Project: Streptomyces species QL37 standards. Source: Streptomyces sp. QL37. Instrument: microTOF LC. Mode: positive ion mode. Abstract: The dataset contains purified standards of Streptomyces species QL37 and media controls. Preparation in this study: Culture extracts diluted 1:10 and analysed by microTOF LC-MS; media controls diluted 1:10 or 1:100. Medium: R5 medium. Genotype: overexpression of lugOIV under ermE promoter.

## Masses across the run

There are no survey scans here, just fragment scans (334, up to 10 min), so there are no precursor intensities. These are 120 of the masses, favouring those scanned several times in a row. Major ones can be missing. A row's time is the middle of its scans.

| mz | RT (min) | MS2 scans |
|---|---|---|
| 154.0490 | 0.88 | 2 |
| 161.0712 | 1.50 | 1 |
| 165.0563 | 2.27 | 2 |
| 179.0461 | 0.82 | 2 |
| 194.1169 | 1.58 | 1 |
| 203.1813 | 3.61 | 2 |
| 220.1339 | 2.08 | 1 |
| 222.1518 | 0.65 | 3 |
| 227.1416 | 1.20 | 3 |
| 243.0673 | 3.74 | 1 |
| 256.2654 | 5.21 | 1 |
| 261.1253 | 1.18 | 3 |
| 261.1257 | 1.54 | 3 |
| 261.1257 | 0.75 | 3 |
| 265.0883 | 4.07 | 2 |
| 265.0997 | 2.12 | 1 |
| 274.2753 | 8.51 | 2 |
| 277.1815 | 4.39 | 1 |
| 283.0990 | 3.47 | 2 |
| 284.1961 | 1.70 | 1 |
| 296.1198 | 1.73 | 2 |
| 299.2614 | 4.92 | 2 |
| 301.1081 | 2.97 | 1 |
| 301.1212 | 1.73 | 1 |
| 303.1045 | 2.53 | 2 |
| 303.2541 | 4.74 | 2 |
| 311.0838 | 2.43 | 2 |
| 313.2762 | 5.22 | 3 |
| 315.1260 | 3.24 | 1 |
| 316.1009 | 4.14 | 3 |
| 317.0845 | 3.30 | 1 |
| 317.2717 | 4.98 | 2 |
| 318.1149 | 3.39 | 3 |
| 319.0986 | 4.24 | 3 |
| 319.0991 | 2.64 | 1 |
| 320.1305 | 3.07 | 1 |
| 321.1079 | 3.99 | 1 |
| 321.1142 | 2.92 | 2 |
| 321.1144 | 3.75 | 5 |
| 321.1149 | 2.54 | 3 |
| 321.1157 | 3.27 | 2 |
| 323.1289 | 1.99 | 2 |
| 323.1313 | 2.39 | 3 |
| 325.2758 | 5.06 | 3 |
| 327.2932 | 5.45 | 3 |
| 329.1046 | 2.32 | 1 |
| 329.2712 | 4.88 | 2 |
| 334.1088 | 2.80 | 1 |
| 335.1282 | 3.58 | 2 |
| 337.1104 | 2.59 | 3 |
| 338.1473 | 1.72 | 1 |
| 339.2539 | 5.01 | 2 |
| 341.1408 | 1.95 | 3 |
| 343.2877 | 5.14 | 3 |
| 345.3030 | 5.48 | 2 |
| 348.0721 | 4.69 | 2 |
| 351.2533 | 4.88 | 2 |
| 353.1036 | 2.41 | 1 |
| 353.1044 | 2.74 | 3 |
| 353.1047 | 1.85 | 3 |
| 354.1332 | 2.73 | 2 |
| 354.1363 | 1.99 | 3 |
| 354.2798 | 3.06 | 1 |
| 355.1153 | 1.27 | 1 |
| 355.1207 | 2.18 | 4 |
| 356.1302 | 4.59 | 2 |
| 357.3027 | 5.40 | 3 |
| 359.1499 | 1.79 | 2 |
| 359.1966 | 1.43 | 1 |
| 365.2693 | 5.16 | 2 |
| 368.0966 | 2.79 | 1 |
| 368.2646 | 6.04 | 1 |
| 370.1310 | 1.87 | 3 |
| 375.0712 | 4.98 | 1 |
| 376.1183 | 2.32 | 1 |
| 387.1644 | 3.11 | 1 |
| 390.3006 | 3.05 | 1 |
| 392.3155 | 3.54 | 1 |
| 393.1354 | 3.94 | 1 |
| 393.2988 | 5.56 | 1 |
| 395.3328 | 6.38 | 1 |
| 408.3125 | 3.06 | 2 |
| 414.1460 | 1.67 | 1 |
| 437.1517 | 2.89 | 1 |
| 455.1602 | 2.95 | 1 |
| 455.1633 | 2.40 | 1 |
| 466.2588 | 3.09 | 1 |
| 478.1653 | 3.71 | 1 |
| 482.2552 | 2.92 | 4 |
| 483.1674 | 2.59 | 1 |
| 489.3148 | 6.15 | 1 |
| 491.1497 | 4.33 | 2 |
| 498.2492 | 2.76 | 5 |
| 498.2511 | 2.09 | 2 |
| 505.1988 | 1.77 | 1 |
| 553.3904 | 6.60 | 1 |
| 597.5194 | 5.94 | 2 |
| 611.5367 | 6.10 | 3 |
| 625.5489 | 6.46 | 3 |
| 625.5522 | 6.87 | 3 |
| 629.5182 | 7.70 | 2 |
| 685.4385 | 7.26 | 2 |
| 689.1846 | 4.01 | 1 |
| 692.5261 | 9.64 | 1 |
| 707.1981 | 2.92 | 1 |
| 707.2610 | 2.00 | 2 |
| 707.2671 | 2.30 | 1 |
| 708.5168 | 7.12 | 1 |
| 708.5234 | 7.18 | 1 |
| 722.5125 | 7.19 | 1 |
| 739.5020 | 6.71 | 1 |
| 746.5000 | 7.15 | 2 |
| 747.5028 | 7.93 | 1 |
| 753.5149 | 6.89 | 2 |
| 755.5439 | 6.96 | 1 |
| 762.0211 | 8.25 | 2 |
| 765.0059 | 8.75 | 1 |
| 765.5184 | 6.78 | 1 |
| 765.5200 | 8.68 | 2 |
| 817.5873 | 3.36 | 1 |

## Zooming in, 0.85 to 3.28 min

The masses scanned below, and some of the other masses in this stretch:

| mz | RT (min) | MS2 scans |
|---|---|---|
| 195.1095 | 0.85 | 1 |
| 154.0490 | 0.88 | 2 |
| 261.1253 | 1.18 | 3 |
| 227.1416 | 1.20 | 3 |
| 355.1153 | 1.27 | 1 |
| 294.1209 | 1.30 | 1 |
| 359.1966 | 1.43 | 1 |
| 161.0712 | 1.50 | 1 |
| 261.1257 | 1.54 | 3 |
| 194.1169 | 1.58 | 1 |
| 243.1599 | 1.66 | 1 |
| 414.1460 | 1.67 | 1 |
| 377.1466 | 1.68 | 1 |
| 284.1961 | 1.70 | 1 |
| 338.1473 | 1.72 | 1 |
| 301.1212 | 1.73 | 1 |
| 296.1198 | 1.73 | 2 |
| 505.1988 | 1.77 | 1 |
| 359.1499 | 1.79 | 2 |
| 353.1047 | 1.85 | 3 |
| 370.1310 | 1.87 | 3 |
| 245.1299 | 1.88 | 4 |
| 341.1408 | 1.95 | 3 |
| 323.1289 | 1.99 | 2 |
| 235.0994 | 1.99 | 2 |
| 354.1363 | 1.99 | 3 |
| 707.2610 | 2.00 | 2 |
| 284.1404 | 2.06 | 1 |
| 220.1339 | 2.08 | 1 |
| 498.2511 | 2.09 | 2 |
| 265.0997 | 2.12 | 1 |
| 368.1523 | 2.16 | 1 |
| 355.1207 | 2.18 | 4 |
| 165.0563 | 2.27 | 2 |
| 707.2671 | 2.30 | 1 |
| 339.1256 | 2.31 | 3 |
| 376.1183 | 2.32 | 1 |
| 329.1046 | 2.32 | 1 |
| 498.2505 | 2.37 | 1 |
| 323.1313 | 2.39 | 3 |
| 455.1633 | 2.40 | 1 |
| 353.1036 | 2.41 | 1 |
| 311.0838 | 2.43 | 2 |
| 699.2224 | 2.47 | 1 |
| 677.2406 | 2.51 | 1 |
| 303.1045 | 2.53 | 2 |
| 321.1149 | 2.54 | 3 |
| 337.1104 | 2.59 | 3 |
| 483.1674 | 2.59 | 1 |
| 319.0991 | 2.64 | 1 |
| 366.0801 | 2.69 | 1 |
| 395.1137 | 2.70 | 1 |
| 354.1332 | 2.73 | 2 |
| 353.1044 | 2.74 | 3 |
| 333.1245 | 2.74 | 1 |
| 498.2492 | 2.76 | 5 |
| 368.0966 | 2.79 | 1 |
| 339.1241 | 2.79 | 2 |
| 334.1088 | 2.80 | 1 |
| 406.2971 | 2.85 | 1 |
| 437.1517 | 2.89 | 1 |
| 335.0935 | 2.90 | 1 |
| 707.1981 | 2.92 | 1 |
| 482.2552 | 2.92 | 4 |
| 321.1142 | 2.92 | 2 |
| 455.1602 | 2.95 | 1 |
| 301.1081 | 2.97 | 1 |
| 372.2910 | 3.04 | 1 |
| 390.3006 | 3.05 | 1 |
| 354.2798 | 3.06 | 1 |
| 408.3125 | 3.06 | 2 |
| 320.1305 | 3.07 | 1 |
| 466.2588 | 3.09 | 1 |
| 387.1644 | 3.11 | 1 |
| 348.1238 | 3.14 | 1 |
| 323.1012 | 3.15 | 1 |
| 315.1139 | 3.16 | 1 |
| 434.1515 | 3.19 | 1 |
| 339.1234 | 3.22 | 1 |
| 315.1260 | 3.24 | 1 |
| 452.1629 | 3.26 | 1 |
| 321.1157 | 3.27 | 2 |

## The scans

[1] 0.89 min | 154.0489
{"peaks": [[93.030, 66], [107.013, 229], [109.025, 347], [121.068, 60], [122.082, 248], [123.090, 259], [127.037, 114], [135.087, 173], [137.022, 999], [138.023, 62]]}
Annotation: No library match. No formula scored well. Precursor loses NH3 to 137.022, HCN to 127.037, CH3NO to 109.025.

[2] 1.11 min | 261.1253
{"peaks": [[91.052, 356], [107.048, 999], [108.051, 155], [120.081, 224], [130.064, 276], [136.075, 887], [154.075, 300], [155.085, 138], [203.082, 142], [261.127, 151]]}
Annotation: Likely cyclo(tyrosyl-prolyl), O=C1NC(Cc2ccc(O)cc2)C(=O)N2CCCC12 or a close isomer (C14H16N2O3, [M+H]+). Estimated probability 0.80.
Fragment ions:
  203.082 C11H11N2O2+ loss of C3H6O
  155.085 C12H11+ loss of C2H6N2O3
  136.075 C8H10NO+ loss of C6H7NO2
  130.064 C9H8N+ loss of C5H9NO3
  120.081 C8H10N+ loss of C6H7NO3
  107.048 C7H7O+ loss of C7H10N2O2
  91.052 C2H7N2O2+ loss of C12H10O

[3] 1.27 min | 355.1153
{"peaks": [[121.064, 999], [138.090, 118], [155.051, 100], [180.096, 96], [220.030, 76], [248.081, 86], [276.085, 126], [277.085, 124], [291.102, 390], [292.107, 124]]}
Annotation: Best ion formula, uncertain: C20H19O6+. A better scan would help confirm this. Estimated probability 0.76.
Fragment ions:
  291.102 C19H15O3+ loss of CH2O2 + H2O
  277.085 C18H13O3+ loss of C2H6O3
  121.064 C8H9O+
Ranked candidates for C20H18O6 [M+H]+:
  0.10 Viridiol, COC1C(O)c2coc3c2C(C)(c2ccc4c(c2C3=O)CCC4=O)C1O
  0.03 B-norviridiol lactone, COC1C(O)c2coc(=O)c3c2C(C)(c2ccc4c(c2-3)CCC4=O)C1O
  0.87 something else

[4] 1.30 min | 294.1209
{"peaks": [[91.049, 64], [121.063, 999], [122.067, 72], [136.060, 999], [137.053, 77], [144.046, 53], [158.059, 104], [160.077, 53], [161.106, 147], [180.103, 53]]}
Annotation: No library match. No formula scored well.

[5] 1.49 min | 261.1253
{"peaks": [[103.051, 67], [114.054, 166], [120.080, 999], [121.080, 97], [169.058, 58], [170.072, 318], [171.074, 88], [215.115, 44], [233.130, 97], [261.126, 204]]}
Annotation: [M+H]+ of C14H16N2O3. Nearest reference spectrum cyclo(Phe-4-Hyp), c1(CC2NC(=O)C3CC(O)CN3C2=O)ccccc1; the fit is partial, so an isomer is as likely.
Fragment ions:
  261.126 precursor
  233.130 C13H17N2O2+ loss of CO
  120.080 C8H10N+ loss of C6H7NO3
  114.054 C5H8NO2+ loss of C9H9NO

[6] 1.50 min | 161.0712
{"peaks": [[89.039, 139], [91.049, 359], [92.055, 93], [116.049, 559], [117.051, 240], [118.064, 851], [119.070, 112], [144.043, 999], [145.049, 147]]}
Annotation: Likely formula C9H8N2O ([M+H]+, ion C9H9N2O+). Estimated probability 1.00.
Fragment ions:
  144.043 C9H6NO+ loss of NH3
  118.064 C8H8N+ loss of HNCO
  116.049 C8H6N+ loss of CH3NO
  89.039 C7H5+ loss of C2H4N2O
Ranked candidates for C9H8N2O [M+H]+:
  0.35 1H-indole-5-carboxamide, NC(=O)c1ccc2[nH]ccc2c1
  0.14 1H-indole-3-carboxamide, NC(=O)c1c[nH]c2ccccc12
  0.04 1H-indole-4-carboxamide, NC(=O)c1cccc2[nH]ccc12
  0.47 something else

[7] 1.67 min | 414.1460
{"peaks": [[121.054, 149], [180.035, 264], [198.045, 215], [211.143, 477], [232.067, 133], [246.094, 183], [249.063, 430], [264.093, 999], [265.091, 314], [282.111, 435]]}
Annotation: Likely formula C16H23N5O6S ([M+H]+, ion C16H24N5O6S+). A better scan would help confirm this. Estimated probability 0.87.
Fragment ions:
  211.143 C11H19N2O2+

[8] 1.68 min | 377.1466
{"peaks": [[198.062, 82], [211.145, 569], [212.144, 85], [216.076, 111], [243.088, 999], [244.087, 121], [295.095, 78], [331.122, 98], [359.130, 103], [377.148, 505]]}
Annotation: [M+H]+ of C17H20N4O6, probably Riboflavin, Cc1cc2nc3c(=O)[nH]c(=O)nc-3n(CC(O)C(O)C(O)CO)c2cc1C. Estimated probability 0.71.
Fragment ions:
  377.148 precursor
  244.087 C16H10N3+
  216.076 C11H10N3O2+ loss of C6H11NO4
  212.144 C15H18N+ loss of C2H3N3O6
Ranked candidates for C17H20N4O6 [M+H]+:
  0.71 Riboflavin, Cc1cc2nc3c(=O)[nH]c(=O)nc-3n(CC(O)C(O)C(O)CO)c2cc1C
  0.08 Cc1cc2nc(-c3nnco3)c(=O)n(CC(O)C(O)C(O)CO)c2cc1C
  0.06 Cc1cc2nc3[nH]c(=O)n(CC(O)C(O)C(O)CO)c(=O)c3nc2cc1C
  0.04 Cc1cc(CC(O)C(O)C(O)CO)c2nc3[nH]c(=O)[nH]c(=O)c3nc2c1C
  0.04 Cc1cc2nc3c(=O)[nH]c(=O)[nH]c3nc2cc1CCC(O)C(O)C(O)CO
  0.07 something else

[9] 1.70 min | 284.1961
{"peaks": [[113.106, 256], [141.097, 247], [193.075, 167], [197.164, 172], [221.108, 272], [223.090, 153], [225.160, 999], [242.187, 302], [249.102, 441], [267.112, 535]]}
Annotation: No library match. No formula scored well. Small ions: 113.106 C6H13N2+.

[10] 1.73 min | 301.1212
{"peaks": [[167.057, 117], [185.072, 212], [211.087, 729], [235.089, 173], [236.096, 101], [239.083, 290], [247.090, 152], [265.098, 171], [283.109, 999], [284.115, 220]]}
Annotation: Tentatively 3,4,5-trihydroxy-1-(9H-pyrido[3,4-b]indol-1-yl)pentan-1-one, O=C(CC(O)C(O)CO)c1nccc2c1[nH]c1ccccc12 (C16H16N2O4, [M+H]+). Estimated probability 0.52.
Fragment ions:
  283.109 C16H15N2O3+ loss of H2O
  265.098 C16H13N2O2+ loss of 2 H2O
  239.083 C14H11N2O2+ loss of C2H6O2
  235.089 C15H11N2O+
  211.087 C13H11N2O+ loss of C3H6O3
  185.072 C11H9N2O+ loss of C5H8O3
Ranked candidates for C16H16N2O4 [M+H]+:
  0.52 3,4,5-trihydroxy-1-(9H-pyrido[3,4-b]indol-1-yl)pentan-1-one, O=C(CC(O)C(O)CO)c1nccc2c1[nH]c1ccccc12
  0.04 3,4,5-trihydroxy-2-(9H-pyrido[3,4-b]indol-1-yl)pentanal, O=CC(c1nccc2c1[nH]c1ccccc12)C(O)C(O)CO
  0.44 something else

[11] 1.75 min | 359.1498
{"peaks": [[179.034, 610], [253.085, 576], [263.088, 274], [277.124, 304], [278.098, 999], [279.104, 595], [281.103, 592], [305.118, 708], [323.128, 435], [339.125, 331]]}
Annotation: Likely formula C20H22O6 ([M+H]+, ion C20H23O6+). Estimated probability 0.87.
Fragment ions:
  323.128 C20H19O4+ loss of 2 H2O
  305.118 C20H17O3+ loss of 3 H2O
  281.103 C14H17O6+ loss of C6H6
  279.104 C18H15O3+
  277.124 C19H17O2+
  253.085 C16H13O3+ loss of C4H10O3
  179.034 C9H7O4+ loss of C11H16O2
Ranked candidates for C20H22O6 [M+H]+:
  0.11 COc1cccc2c1C(O)C1(O)C=CC3=C(C(=O)CC(C)(O)C3)C1C2O
  0.10 COc1cccc2c1C(O)C1(O)C=CC3=C(C(=O)CC(C)C3O)C1C2O
  0.79 something else

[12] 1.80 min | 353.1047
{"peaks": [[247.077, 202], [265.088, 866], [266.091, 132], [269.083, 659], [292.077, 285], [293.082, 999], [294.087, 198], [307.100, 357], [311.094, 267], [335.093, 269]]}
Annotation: Tentatively COc1cccc2c1C(=O)c1c(O)cc3c(c1C2=O)C(=O)CC(C)(O)C3 or a related isomer (C20H16O6, [M+H]+). Estimated probability 0.56.
Fragment ions:
  335.093 C20H15O5+ loss of H2O
  311.094 C18H15O5+ loss of C2H2O
  293.082 C18H13O4+ loss of C2H4O2
  269.083 C16H13O4+ loss of C4H4O2
  265.088 C17H13O3+ loss of C3H4O3
  247.077 C17H11O2+ loss of C3H6O4
Ranked candidates for C20H16O6 [M+H]+:
  0.10 COc1cccc2c1C(=O)c1c(O)cc3c(c1C2=O)C(=O)CC(C)(O)C3
  0.90 something else

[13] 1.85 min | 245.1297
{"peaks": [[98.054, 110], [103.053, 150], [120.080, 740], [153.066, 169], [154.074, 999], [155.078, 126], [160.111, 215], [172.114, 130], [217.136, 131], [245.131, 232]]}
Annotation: Ion formula C14H17N2O2+; adduct and structure open. Estimated probability 1.00.
Fragment ions:
  245.131 precursor
  160.111 C11H14N+ loss of C3H3NO2
  153.066 C7H9N2O2+ loss of C7H8
  120.080 C8H10N+ loss of C6H7NO2
  103.053 C8H7+ loss of C6H10N2O2

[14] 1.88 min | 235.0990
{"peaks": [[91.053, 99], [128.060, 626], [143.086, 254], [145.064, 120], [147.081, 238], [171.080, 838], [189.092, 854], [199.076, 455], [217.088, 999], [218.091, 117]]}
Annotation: Level 3: related to the [M+H]+ ion of Dihydrocitrinone, Cc1c(O)c(C(=O)O)c(O)c2c1C(C)C(C)OC2=O, with -O2 (-31.9898 Da). Likely C13H14O4, observed as [M+H]+. The formula is firmer than the structure.
Fragment ions:
  217.088 C13H13O3+ loss of H2O
  199.076 C13H11O2+ loss of 2 H2O
  189.092 C12H13O2+ loss of CH2O2
  171.080 C12H11O+ loss of CH2O2 + H2O
  147.081 C10H11O+ loss of C3H4O3
  143.086 C11H11+ loss of C2H4O4
  91.053 C7H7+ loss of C6H8O4

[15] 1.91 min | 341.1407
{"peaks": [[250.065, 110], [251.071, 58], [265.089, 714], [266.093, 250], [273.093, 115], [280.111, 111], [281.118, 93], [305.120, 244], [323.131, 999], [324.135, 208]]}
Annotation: Ion formula C20H21O5+; adduct and structure open. Estimated probability 0.90.
Fragment ions:
  323.131 C20H19O4+ loss of H2O
  305.120 C20H17O3+ loss of 2 H2O
  281.118 C18H17O3+ loss of C2H4O2
  273.093 C19H13O2+
  265.089 C17H13O3+ loss of C3H8O2
  251.071 C16H11O3+ loss of C4H10O2

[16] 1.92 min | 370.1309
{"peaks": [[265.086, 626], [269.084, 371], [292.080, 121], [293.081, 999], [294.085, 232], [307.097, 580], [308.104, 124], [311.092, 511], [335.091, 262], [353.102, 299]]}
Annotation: Appears at about the same time as scan 12, and together they fit one molecule, C20H16O6, as [M+H]+ there and [M+NH4]+ here. The ion is then C20H20NO6+.
Fragment ions:
  353.102 C20H17O6+ loss of NH3
  335.091 C20H15O5+ loss of H2O + NH3
  311.092 C18H15O5+ loss of C2H5NO
  307.097 C19H15O4+ loss of CH5NO2
  293.081 C18H13O4+ loss of C2H7NO2
  292.080 C14H14NO6+ loss of C6H6
  265.086 C17H13O3+ loss of C3H7NO3

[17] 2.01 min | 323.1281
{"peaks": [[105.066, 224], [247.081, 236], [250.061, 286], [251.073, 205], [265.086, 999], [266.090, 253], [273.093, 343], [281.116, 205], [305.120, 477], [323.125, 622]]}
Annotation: Ion formula C20H19O4+; adduct and structure open. A better scan would help confirm this.

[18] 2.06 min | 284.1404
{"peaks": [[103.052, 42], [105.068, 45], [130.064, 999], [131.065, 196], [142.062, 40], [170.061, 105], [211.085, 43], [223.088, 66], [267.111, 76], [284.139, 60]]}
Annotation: Tentative: cyclo(L-Trp-L-Pro) (C16H17N3O2, [M+H]+), O=C1NC(Cc2c[nH]c3ccccc23)C(=O)N2CCCC12, or a close isomer.
Fragment ions:
  284.139 precursor
  170.061 C11H8NO+ loss of C5H10N2O
  142.062 C5H8N3O2+ loss of C11H10
  130.064 C9H8N+ loss of C7H10N2O2
  103.052 C3H7N2O2+ loss of C13H11N

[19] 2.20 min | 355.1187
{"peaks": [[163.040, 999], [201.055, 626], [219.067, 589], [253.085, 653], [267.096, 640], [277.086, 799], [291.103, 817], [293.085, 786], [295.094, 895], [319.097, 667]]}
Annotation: Likely formula C20H18O6 ([M+H]+, ion C20H19O6+). Estimated probability 0.79.
Fragment ions:
  319.097 C20H15O4+ loss of 2 H2O
  295.094 C18H15O4+ loss of C2H4O2
  291.103 C19H15O3+ loss of CH2O2 + H2O
  277.086 C18H13O3+ loss of C2H6O3
  253.085 C16H13O3+ loss of C4H6O3
  219.067 C12H11O4+ loss of C8H8O2
  201.055 C12H9O3+ loss of C8H10O3
  163.040 C9H7O3+ loss of C11H12O3

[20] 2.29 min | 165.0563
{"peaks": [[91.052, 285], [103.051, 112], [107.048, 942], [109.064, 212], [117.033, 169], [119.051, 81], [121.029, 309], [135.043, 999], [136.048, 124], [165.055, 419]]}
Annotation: Ion formula C9H9O3+; adduct and structure open. Estimated probability 1.00.
Fragment ions:
  165.055 precursor
  135.043 C8H7O2+ loss of CH2O
  121.029 C7H5O2+ loss of C2H4O
  119.051 C8H7O+ loss of CH2O2
  117.033 C8H5O+ loss of CH4O2
  109.064 C7H9O+ loss of C2O2
  107.048 C7H7O+ loss of C2H2O2

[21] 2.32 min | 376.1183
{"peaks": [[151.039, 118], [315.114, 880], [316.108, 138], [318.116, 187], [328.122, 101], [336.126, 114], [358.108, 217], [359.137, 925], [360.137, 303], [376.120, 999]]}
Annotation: Best ion formula, uncertain: C20H19NNaO5+. This ion alone may not settle the call. Some main peaks are unassigned, so the spectrum may be mixed.

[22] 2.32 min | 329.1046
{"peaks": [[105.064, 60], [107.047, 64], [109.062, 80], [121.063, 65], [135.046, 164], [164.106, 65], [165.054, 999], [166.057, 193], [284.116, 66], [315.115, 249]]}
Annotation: Best ion formula, uncertain: C18H17O6+. Estimated probability 0.83.
Fragment ions:
  165.054 C9H9O3+ loss of C9H8O3
  135.046 C8H7O2+ loss of C10H10O4

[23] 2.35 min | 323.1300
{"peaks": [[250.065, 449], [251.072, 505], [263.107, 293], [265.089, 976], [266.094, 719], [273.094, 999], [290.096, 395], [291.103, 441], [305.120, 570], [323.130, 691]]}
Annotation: Ion formula C20H19O4+; adduct and structure open. Estimated probability 0.95.
Fragment ions:
  323.130 precursor
  305.120 C20H17O3+ loss of H2O
  291.103 C19H15O3+ loss of CH4O
  273.094 C19H13O2+
  265.089 C17H13O3+ loss of C3H6O
  263.107 C18H15O2+ loss of C2H4O2
  251.072 C16H11O3+ loss of C4H8O

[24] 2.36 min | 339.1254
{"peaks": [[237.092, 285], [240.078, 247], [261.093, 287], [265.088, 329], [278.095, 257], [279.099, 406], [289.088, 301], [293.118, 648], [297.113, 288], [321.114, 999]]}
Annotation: Ion formula C20H19O5+; adduct and structure open. Estimated probability 0.93.
Fragment ions:
  321.114 C20H17O4+ loss of H2O
  297.113 C18H17O4+ loss of C2H2O
  293.118 C19H17O3+ loss of CH2O2
  289.088 C19H13O3+
  279.099 C18H15O3+ loss of C2H4O2
  265.088 C17H13O3+ loss of C3H6O2
  261.093 C18H13O2+ loss of C2H6O3
  237.092 C16H13O2+ loss of C4H6O3

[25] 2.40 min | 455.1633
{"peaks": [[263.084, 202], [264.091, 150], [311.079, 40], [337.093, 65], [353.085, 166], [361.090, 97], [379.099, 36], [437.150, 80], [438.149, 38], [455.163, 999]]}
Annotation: Reads as metal adduct ion. Estimated probability 0.51.

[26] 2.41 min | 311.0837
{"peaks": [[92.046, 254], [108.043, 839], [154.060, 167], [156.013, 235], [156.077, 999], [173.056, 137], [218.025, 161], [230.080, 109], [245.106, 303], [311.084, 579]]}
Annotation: C12H14N4O4S, [M+H]+: Sulfadimethoxine or an isomer (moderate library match). COc1cc(NS(=O)(=O)c2ccc(N)cc2)nc(OC)n1 Ambiguous: Sulfadoxine (COc1ncnc(NS(=O)(=O)c2ccc(N)cc2)c1OC) fits too.
Fragment ions:
  311.084 precursor
  245.106 C12H13N4O2+ loss of H2O2S
  173.056 C6H9N2O4+ loss of C6H6N2S
  156.077 C6H10N3O2+ loss of C6H5NO2S
  156.013 C6H6NO2S+ loss of C6H9N3O2
  154.060 C6H8N3O2+ loss of C6H7NO2S

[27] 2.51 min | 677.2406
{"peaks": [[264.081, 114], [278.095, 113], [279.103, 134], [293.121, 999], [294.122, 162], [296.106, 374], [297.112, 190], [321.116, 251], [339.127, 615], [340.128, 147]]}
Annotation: Best ion formula, uncertain: C40H37O10+. Estimated probability 0.70.
Fragment ions:
  339.127 C13H23O10+
  297.112 C18H17O4+
  293.121 C12H21O8+
  279.103 C18H15O3+

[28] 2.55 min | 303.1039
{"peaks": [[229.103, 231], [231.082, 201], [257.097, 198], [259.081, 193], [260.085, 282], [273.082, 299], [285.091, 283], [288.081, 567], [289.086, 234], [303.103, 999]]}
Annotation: Best ion formula, uncertain: C20H15O3+. Estimated probability 0.70.
Fragment ions:
  303.103 precursor
  285.091 C20H13O2+ loss of H2O
  257.097 C19H13O+ loss of CH2O2
  231.082 C17H11O+ loss of C3H4O2
  229.103 C18H13+ loss of C2H2O3

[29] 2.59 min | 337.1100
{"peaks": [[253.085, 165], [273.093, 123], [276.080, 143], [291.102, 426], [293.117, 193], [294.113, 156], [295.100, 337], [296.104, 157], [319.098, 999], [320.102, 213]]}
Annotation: [M+H]+ of C20H16O5, probably COc1cccc2c1C(=O)c1ccc3c(c1C2=O)C(=O)CC(C)(O)C3. Estimated probability 0.83.
Fragment ions:
  319.098 C20H15O4+ loss of H2O
  293.117 C19H17O3+ loss of CO2
  291.102 C19H15O3+ loss of CH2O2
  273.093 C19H13O2+ loss of CH2O2 + H2O
  253.085 C16H13O3+ loss of C4H4O2
Ranked candidates for C20H16O5 [M+H]+:
  0.83 COc1cccc2c1C(=O)c1ccc3c(c1C2=O)C(=O)CC(C)(O)C3
  0.17 something else

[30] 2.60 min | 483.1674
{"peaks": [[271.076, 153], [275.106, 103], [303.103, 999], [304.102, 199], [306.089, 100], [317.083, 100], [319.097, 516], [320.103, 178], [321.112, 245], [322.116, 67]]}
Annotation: Best ion formula, uncertain: C26H27O9+. Estimated probability 0.62.
Fragment ions:
  321.112 C20H17O4+ loss of C6H10O5
  319.097 C20H15O4+ loss of C6H12O5
  303.103 C20H15O3+ loss of C6H12O6
  275.106 C19H15O2+
  271.076 C19H11O2+

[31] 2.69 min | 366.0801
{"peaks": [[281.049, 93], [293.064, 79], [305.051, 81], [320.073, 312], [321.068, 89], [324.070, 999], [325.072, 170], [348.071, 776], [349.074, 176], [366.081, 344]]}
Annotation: Likely formula C20H15NO4S ([M+H]+, ion C20H16NO4S+). Estimated probability 0.89.
Fragment ions:
  366.081 precursor
  348.071 C20H14NO3S+ loss of H2O
  324.070 C18H14NO3S+ loss of C2H2O
  320.073 C19H14NO2S+ loss of CH2O2
  293.064 C18H13O2S+ loss of C2H3NO2

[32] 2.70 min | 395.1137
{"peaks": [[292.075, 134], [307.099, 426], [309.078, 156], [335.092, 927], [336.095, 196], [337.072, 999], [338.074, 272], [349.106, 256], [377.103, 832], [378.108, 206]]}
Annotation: Likely formula C22H18O7 ([M+H]+, ion C22H19O7+). Estimated probability 0.98.
Fragment ions:
  377.103 C22H17O6+ loss of H2O
  349.106 C21H17O5+ loss of CH2O2
  337.072 C19H13O6+ loss of C3H6O
  335.092 C20H15O5+ loss of C2H4O2
  309.078 C18H13O5+ loss of C4H6O2
  307.099 C19H15O4+ loss of C3H4O3
Ranked candidates for C22H18O7 [M+H]+:
  0.12 COc1cccc2c1C(=O)c1c(cc3c(c1O)C(=O)CC(O)(CC(C)=O)C3)C2=O (in silico)
  0.88 something else

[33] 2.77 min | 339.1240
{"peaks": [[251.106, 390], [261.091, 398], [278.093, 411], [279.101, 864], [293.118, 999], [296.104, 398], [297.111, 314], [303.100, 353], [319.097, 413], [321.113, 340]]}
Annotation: Likely formula C20H18O5 ([M+H]+, ion C20H19O5+). Estimated probability 0.96.
Fragment ions:
  321.113 C20H17O4+ loss of H2O
  303.100 C20H15O3+ loss of 2 H2O
  297.111 C18H17O4+ loss of C2H2O
  293.118 C19H17O3+ loss of CH2O2
  279.101 C18H15O3+ loss of C2H4O2
  261.091 C18H13O2+ loss of C2H6O3
  251.106 C17H15O2+ loss of C3H4O3
Ranked candidates for C20H18O5 [M+H]+:
  0.20 COc1cccc2c1C1Oc3ccc4c(c3C2O1)C(=O)CC(C)(O)C4
  0.03 12-deoxo-12-hydroxy-8-O-methyltetrangomycin, COc1cccc2c1C(=O)c1ccc3c(c1C2O)C(=O)CC(C)(O)C3
  0.03 Angucyclinone C, COc1cccc2c1COc1ccc3c(c1C2=O)C(=O)CC(C)(O)C3
  0.74 something else

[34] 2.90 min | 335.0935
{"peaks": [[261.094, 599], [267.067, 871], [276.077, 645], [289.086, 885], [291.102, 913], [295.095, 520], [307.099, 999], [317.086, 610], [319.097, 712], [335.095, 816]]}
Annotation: Ion formula C20H15O5+; adduct and structure open. Estimated probability 1.00.
Fragment ions:
  335.095 precursor
  307.099 C19H15O4+ loss of CO
  291.102 C19H15O3+ loss of CO2
  289.086 C19H13O3+ loss of CH2O2
  267.067 C16H11O4+ loss of C4H4O
  261.094 C18H13O2+ loss of C2H2O3

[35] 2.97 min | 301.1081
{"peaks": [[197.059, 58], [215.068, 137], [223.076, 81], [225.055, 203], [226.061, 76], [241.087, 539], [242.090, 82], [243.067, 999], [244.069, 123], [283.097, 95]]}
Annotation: Likely formula C17H16O5 ([M+H]+, ion C17H17O5+). Estimated probability 0.95.
Fragment ions:
  283.097 C17H15O4+ loss of H2O
  243.067 C14H11O4+ loss of C3H6O
  241.087 C15H13O3+ loss of C2H4O2
  225.055 C14H9O3+ loss of C3H8O2
  223.076 C15H11O2+ loss of C2H6O3
  215.068 C13H11O3+ loss of C4H6O2
  197.059 C13H9O2+ loss of C4H8O3
Ranked candidates for C17H16O5 [M+H]+:
  0.21 4-epi-julichrome Q10, CC(=O)C1c2cc3cccc(O)c3c(O)c2C(=O)CC1(C)O
  0.07 CC(=O)CC1(O)CC(=O)c2c(cc3cccc(O)c3c2O)C1 (in silico)
  0.72 something else

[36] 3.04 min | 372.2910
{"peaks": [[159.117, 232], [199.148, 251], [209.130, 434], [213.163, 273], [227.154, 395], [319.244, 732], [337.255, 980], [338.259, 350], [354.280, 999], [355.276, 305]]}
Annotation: Tentatively CC(CCC(N)=O)C1CCC2C3C(O)CC4CC(O)CCC4(C)C3CC(O)C12C or a related isomer (C24H41NO4, [M+H-2H2O]+). Estimated probability 0.52.
Fragment ions:
  354.280 C24H36NO+ loss of H2O
  337.255 C24H33O+ loss of H2O + NH3
  319.244 C24H31+ loss of 2 H2O + NH3
  213.163 C16H21+ loss of C8H17NO2
  199.148 C15H19+ loss of C9H19NO2
  159.117 C12H15+
Ranked candidates for C24H41NO4 [M+H-2H2O]+:
  0.38 CC(CCC(N)=O)C1CCC2C3C(O)CC4CC(O)CCC4(C)C3CC(O)C12C
  0.62 something else

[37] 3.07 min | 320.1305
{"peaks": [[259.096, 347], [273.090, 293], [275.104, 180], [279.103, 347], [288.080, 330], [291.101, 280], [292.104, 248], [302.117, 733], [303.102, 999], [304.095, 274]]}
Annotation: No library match. Candidate ion formulas, none certain: C20H18NO3+, score 0.83; C12H22N3O5S+, score 0.11. Top candidate: [M+H]+ of C20H17NO3. Assuming C20H18NO3+: assigned product ions: 304.095 C19H14NO3+, 303.102 C20H15O3+, 302.117 C20H16NO2+, 291.101 C19H15O3+, 279.103 C18H15O3+, 275.104 C19H15O2+, 273.090 C19H13O2+. Precursor loses NH3 to 303.102, H2O to 302.117.

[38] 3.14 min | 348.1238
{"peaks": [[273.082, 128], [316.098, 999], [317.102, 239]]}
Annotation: Ion formula C21H18NO4+; adduct and structure open. Estimated probability 0.96.
Fragment ions:
  316.098 C20H14NO3+ loss of CH4O

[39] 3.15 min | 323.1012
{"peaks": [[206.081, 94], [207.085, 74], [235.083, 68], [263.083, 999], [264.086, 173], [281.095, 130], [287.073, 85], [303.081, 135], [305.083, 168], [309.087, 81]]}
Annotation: Tentatively COC(=O)c1cc2c([nH]c3ccccc32)c(-c2ccc(CO)o2)n1 (C18H14N2O4, [M+H]+). A better scan would help confirm this. Estimated probability 0.52.
Fragment ions:
  309.087 C17H13N2O4+ loss of CH2
  281.095 C16H13N2O3+ loss of C2H2O
  263.083 C16H11N2O2+ loss of C2H4O2
Ranked candidates for C18H14N2O4 [M+H]+:
  0.52 COC(=O)c1cc2c([nH]c3ccccc32)c(-c2ccc(CO)o2)n1
  0.48 something else

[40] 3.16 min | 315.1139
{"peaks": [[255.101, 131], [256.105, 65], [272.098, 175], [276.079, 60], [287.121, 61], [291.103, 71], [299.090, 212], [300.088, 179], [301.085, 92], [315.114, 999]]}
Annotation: Best ion formula, uncertain: C20H15N2O2+. A better scan would help confirm this.

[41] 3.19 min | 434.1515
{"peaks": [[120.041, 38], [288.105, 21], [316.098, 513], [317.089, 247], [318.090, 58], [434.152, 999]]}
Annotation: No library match. Candidate ion formulas, none certain: C27H20N3O3+, score 0.41.

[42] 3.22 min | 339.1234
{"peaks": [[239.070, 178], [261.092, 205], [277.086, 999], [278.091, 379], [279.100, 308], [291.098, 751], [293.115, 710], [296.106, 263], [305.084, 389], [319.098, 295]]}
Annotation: Likely formula C20H18O5 ([M+H]+, ion C20H19O5+). Estimated probability 0.82.
Fragment ions:
  305.084 C19H13O4+
  293.115 C19H17O3+ loss of CH2O2
  279.100 C18H15O3+ loss of C2H4O2
  277.086 C18H13O3+ loss of C2H6O2
  261.092 C18H13O2+ loss of C2H6O3
  239.070 C15H11O3+ loss of C5H8O2

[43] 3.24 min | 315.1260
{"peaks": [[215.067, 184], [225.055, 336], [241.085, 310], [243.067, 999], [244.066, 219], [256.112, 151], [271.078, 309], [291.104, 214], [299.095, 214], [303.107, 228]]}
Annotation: Best ion formula, uncertain: C18H19O5+. Estimated probability 0.56.
Fragment ions:
  299.095 C17H15O5+ loss of CH4
  243.067 C14H11O4+ loss of C4H8O
  241.085 C15H13O3+ loss of C3H6O2
  225.055 C14H9O3+ loss of C4H10O2

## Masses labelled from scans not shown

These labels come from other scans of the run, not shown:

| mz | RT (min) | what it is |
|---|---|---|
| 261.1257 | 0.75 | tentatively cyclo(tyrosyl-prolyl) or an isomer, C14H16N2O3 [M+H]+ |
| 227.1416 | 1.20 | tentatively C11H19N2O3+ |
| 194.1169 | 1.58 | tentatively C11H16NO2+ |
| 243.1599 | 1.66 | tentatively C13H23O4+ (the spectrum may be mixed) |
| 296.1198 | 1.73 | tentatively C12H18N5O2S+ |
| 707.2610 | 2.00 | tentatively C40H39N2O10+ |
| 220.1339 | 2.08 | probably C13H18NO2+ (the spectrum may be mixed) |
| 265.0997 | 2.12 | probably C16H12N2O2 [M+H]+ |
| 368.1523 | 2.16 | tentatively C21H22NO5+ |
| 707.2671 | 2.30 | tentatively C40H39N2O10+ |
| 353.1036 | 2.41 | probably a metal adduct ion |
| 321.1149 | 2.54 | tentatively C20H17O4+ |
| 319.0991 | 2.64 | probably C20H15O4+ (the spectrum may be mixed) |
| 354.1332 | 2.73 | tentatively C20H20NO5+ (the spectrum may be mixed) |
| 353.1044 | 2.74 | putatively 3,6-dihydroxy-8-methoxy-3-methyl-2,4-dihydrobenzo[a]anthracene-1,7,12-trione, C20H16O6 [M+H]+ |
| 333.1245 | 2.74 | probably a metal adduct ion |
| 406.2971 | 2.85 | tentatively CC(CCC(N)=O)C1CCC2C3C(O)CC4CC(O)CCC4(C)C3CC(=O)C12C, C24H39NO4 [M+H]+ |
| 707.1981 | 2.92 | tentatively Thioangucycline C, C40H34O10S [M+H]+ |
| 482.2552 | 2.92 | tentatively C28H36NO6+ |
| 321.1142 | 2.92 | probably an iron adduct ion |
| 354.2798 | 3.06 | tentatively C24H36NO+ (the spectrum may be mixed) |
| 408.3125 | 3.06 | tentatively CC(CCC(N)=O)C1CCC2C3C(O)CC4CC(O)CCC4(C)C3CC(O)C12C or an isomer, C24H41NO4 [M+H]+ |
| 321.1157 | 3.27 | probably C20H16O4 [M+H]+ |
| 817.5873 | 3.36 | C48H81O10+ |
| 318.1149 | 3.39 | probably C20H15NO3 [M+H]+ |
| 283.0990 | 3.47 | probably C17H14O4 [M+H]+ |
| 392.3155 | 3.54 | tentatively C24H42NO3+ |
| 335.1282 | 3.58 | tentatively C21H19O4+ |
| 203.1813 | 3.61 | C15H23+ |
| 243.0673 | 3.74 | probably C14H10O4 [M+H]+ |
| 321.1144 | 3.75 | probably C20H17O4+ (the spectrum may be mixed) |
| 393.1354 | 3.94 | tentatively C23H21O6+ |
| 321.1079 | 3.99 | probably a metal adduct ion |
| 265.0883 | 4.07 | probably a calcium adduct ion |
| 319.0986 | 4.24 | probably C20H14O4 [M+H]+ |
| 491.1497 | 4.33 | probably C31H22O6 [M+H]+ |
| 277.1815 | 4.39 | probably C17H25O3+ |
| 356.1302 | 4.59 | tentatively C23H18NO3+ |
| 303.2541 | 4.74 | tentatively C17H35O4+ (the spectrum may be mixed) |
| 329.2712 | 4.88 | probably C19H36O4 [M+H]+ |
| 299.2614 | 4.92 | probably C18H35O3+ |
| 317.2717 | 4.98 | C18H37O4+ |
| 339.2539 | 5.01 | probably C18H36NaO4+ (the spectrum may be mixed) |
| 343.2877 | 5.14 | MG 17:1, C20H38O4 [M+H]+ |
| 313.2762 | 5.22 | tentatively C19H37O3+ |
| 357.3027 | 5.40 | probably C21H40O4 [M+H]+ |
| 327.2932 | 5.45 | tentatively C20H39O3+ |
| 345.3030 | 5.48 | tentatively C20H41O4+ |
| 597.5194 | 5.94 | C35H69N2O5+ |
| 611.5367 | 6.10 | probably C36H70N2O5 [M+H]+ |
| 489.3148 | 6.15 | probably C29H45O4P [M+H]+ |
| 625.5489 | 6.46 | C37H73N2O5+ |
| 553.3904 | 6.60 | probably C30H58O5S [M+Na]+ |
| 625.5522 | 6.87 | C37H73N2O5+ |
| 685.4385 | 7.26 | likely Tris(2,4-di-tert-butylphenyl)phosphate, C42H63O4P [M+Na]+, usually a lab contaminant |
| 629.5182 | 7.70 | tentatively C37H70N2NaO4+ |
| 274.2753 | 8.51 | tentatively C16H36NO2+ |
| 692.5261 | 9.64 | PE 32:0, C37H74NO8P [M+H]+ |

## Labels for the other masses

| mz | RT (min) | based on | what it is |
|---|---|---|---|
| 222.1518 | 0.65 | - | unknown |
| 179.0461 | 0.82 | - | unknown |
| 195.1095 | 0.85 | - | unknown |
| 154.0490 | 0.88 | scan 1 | unknown |
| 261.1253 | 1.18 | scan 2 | likely cyclo(tyrosyl-prolyl) or an isomer, C14H16N2O3 [M+H]+ |
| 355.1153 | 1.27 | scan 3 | tentatively C20H19O6+ |
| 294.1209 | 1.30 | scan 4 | unknown |
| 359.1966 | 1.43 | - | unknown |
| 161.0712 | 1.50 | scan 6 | probably C9H8N2O [M+H]+ |
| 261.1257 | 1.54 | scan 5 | tentatively cyclo(Phe-4-Hyp) or an isomer, C14H16N2O3 [M+H]+ |
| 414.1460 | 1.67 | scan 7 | probably C16H23N5O6S [M+H]+ |
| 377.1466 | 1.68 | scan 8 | likely Riboflavin, C17H20N4O6 [M+H]+ |
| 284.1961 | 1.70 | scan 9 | unknown |
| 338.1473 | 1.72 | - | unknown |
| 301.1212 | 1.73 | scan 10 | tentatively 3,4,5-trihydroxy-1-(9H-pyrido[3,4-b]indol-1-yl)pentan-1-one, C16H16N2O4 [M+H]+ |
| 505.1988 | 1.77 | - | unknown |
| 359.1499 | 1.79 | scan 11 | probably C20H22O6 [M+H]+ |
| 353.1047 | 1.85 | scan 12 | tentatively COc1cccc2c1C(=O)c1c(O)cc3c(c1C2=O)C(=O)CC(C)(O)C3 or an isomer, C20H16O6 [M+H]+ |
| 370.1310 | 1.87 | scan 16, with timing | probably [M+NH4]+ of the molecule that gives 353.1047 (C20H16O6) |
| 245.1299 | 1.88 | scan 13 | C14H17N2O2+ |
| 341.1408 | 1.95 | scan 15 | C20H21O5+ |
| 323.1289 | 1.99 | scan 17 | probably C20H19O4+ |
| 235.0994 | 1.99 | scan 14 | probably C13H14O4 [M+H]+ |
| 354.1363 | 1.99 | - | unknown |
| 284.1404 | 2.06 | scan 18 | tentatively cyclo(L-Trp-L-Pro) or an isomer, C16H17N3O2 [M+H]+ |
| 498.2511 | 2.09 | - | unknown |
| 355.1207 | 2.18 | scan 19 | probably C20H18O6 [M+H]+ |
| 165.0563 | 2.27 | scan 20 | C9H9O3+ |
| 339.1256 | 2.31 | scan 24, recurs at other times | C20H19O5+ (perhaps background, or a peak's tail) |
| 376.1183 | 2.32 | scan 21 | tentatively C20H19NNaO5+ (the spectrum may be mixed) |
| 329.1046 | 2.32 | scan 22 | tentatively C18H17O6+ |
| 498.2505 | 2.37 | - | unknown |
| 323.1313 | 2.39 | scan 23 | C20H19O4+ |
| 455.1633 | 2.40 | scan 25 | probably a metal adduct ion |
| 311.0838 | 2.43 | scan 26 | tentatively Sulfadimethoxine or an isomer, C12H14N4O4S [M+H]+, often an added standard |
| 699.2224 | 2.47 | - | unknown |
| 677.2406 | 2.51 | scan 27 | tentatively C40H37O10+ |
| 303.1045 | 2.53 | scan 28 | tentatively C20H15O3+ |
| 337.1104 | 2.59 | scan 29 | likely COc1cccc2c1C(=O)c1ccc3c(c1C2=O)C(=O)CC(C)(O)C3, C20H16O5 [M+H]+ |
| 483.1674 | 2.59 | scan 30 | tentatively C26H27O9+ |
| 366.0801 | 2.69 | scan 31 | probably C20H15NO4S [M+H]+ |
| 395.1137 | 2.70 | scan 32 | probably C22H18O7 [M+H]+ |
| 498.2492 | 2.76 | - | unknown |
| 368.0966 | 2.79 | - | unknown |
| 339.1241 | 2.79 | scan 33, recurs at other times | probably C20H18O5 [M+H]+ (perhaps background, or a peak's tail) |
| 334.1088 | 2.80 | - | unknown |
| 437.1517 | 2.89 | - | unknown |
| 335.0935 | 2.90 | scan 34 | C20H15O5+ |
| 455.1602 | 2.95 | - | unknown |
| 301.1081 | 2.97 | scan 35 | probably C17H16O5 [M+H]+ |
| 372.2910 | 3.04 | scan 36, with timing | probably [M+H-2H2O]+ of the molecule that gives 408.3125 (C24H41NO4) |
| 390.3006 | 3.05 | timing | probably [M+H-H2O]+ of the molecule that gives 408.3125 (C24H41NO4) |
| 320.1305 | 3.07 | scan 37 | unknown |
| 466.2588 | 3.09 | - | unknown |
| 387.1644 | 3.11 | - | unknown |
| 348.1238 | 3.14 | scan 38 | C21H18NO4+ |
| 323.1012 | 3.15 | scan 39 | tentatively COC(=O)c1cc2c([nH]c3ccccc32)c(-c2ccc(CO)o2)n1, C18H14N2O4 [M+H]+ |
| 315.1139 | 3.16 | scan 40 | tentatively C20H15N2O2+ |
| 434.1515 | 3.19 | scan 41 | unknown |
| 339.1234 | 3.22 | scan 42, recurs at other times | probably C20H18O5 [M+H]+ (perhaps background, or a peak's tail) |
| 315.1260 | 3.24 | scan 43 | tentatively C18H19O5+ |
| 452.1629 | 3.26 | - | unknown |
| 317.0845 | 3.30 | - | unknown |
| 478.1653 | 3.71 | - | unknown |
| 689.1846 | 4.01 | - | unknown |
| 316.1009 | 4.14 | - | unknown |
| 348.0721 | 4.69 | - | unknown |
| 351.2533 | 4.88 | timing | probably [M+Na]+ of the molecule that gives 329.2712 (C19H36O4) |
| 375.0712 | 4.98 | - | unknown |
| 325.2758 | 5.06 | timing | probably [M+H-H2O]+ of the molecule that gives 343.2877 (MG 17:1) |
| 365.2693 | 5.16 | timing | probably [M+Na]+ of the molecule that gives 343.2877 (MG 17:1) |
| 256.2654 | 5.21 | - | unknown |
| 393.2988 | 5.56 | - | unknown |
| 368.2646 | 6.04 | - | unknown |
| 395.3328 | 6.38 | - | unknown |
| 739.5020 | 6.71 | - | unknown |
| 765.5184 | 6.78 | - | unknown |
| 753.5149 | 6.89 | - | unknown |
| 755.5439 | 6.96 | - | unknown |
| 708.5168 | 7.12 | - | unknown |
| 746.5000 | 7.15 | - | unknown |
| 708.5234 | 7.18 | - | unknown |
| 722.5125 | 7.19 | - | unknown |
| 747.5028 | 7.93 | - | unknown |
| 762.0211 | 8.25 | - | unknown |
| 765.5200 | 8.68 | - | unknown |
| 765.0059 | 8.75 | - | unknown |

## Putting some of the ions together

- At 1.85 min, 2 masses probably come from one molecule, tentatively COc1cccc2c1C(=O)c1c(O)cc3c(c1C2=O)C(=O)CC(C)(O)C3 or an isomer (C20H16O6): 353.1047 [M+H]+ and 370.1310 [M+NH4]+.
- At 3.06 min, 3 masses probably come from one molecule, tentatively CC(CCC(N)=O)C1CCC2C3C(O)CC4CC(O)CCC4(C)C3CC(O)C12C or an isomer (C24H41NO4): 408.3125 [M+H]+, 390.3006 [M+H-H2O]+ and 372.2910 [M+H-2H2O]+.
- At 4.88 min, 2 masses probably come from one molecule, C19H36O4: 329.2712 [M+H]+ and 351.2533 [M+Na]+.
- At 5.14 min, 3 masses probably come from one molecule, MG 17:1 (C20H38O4): 343.2877 [M+H]+, 365.2693 [M+Na]+ and 325.2758 [M+H-H2O]+.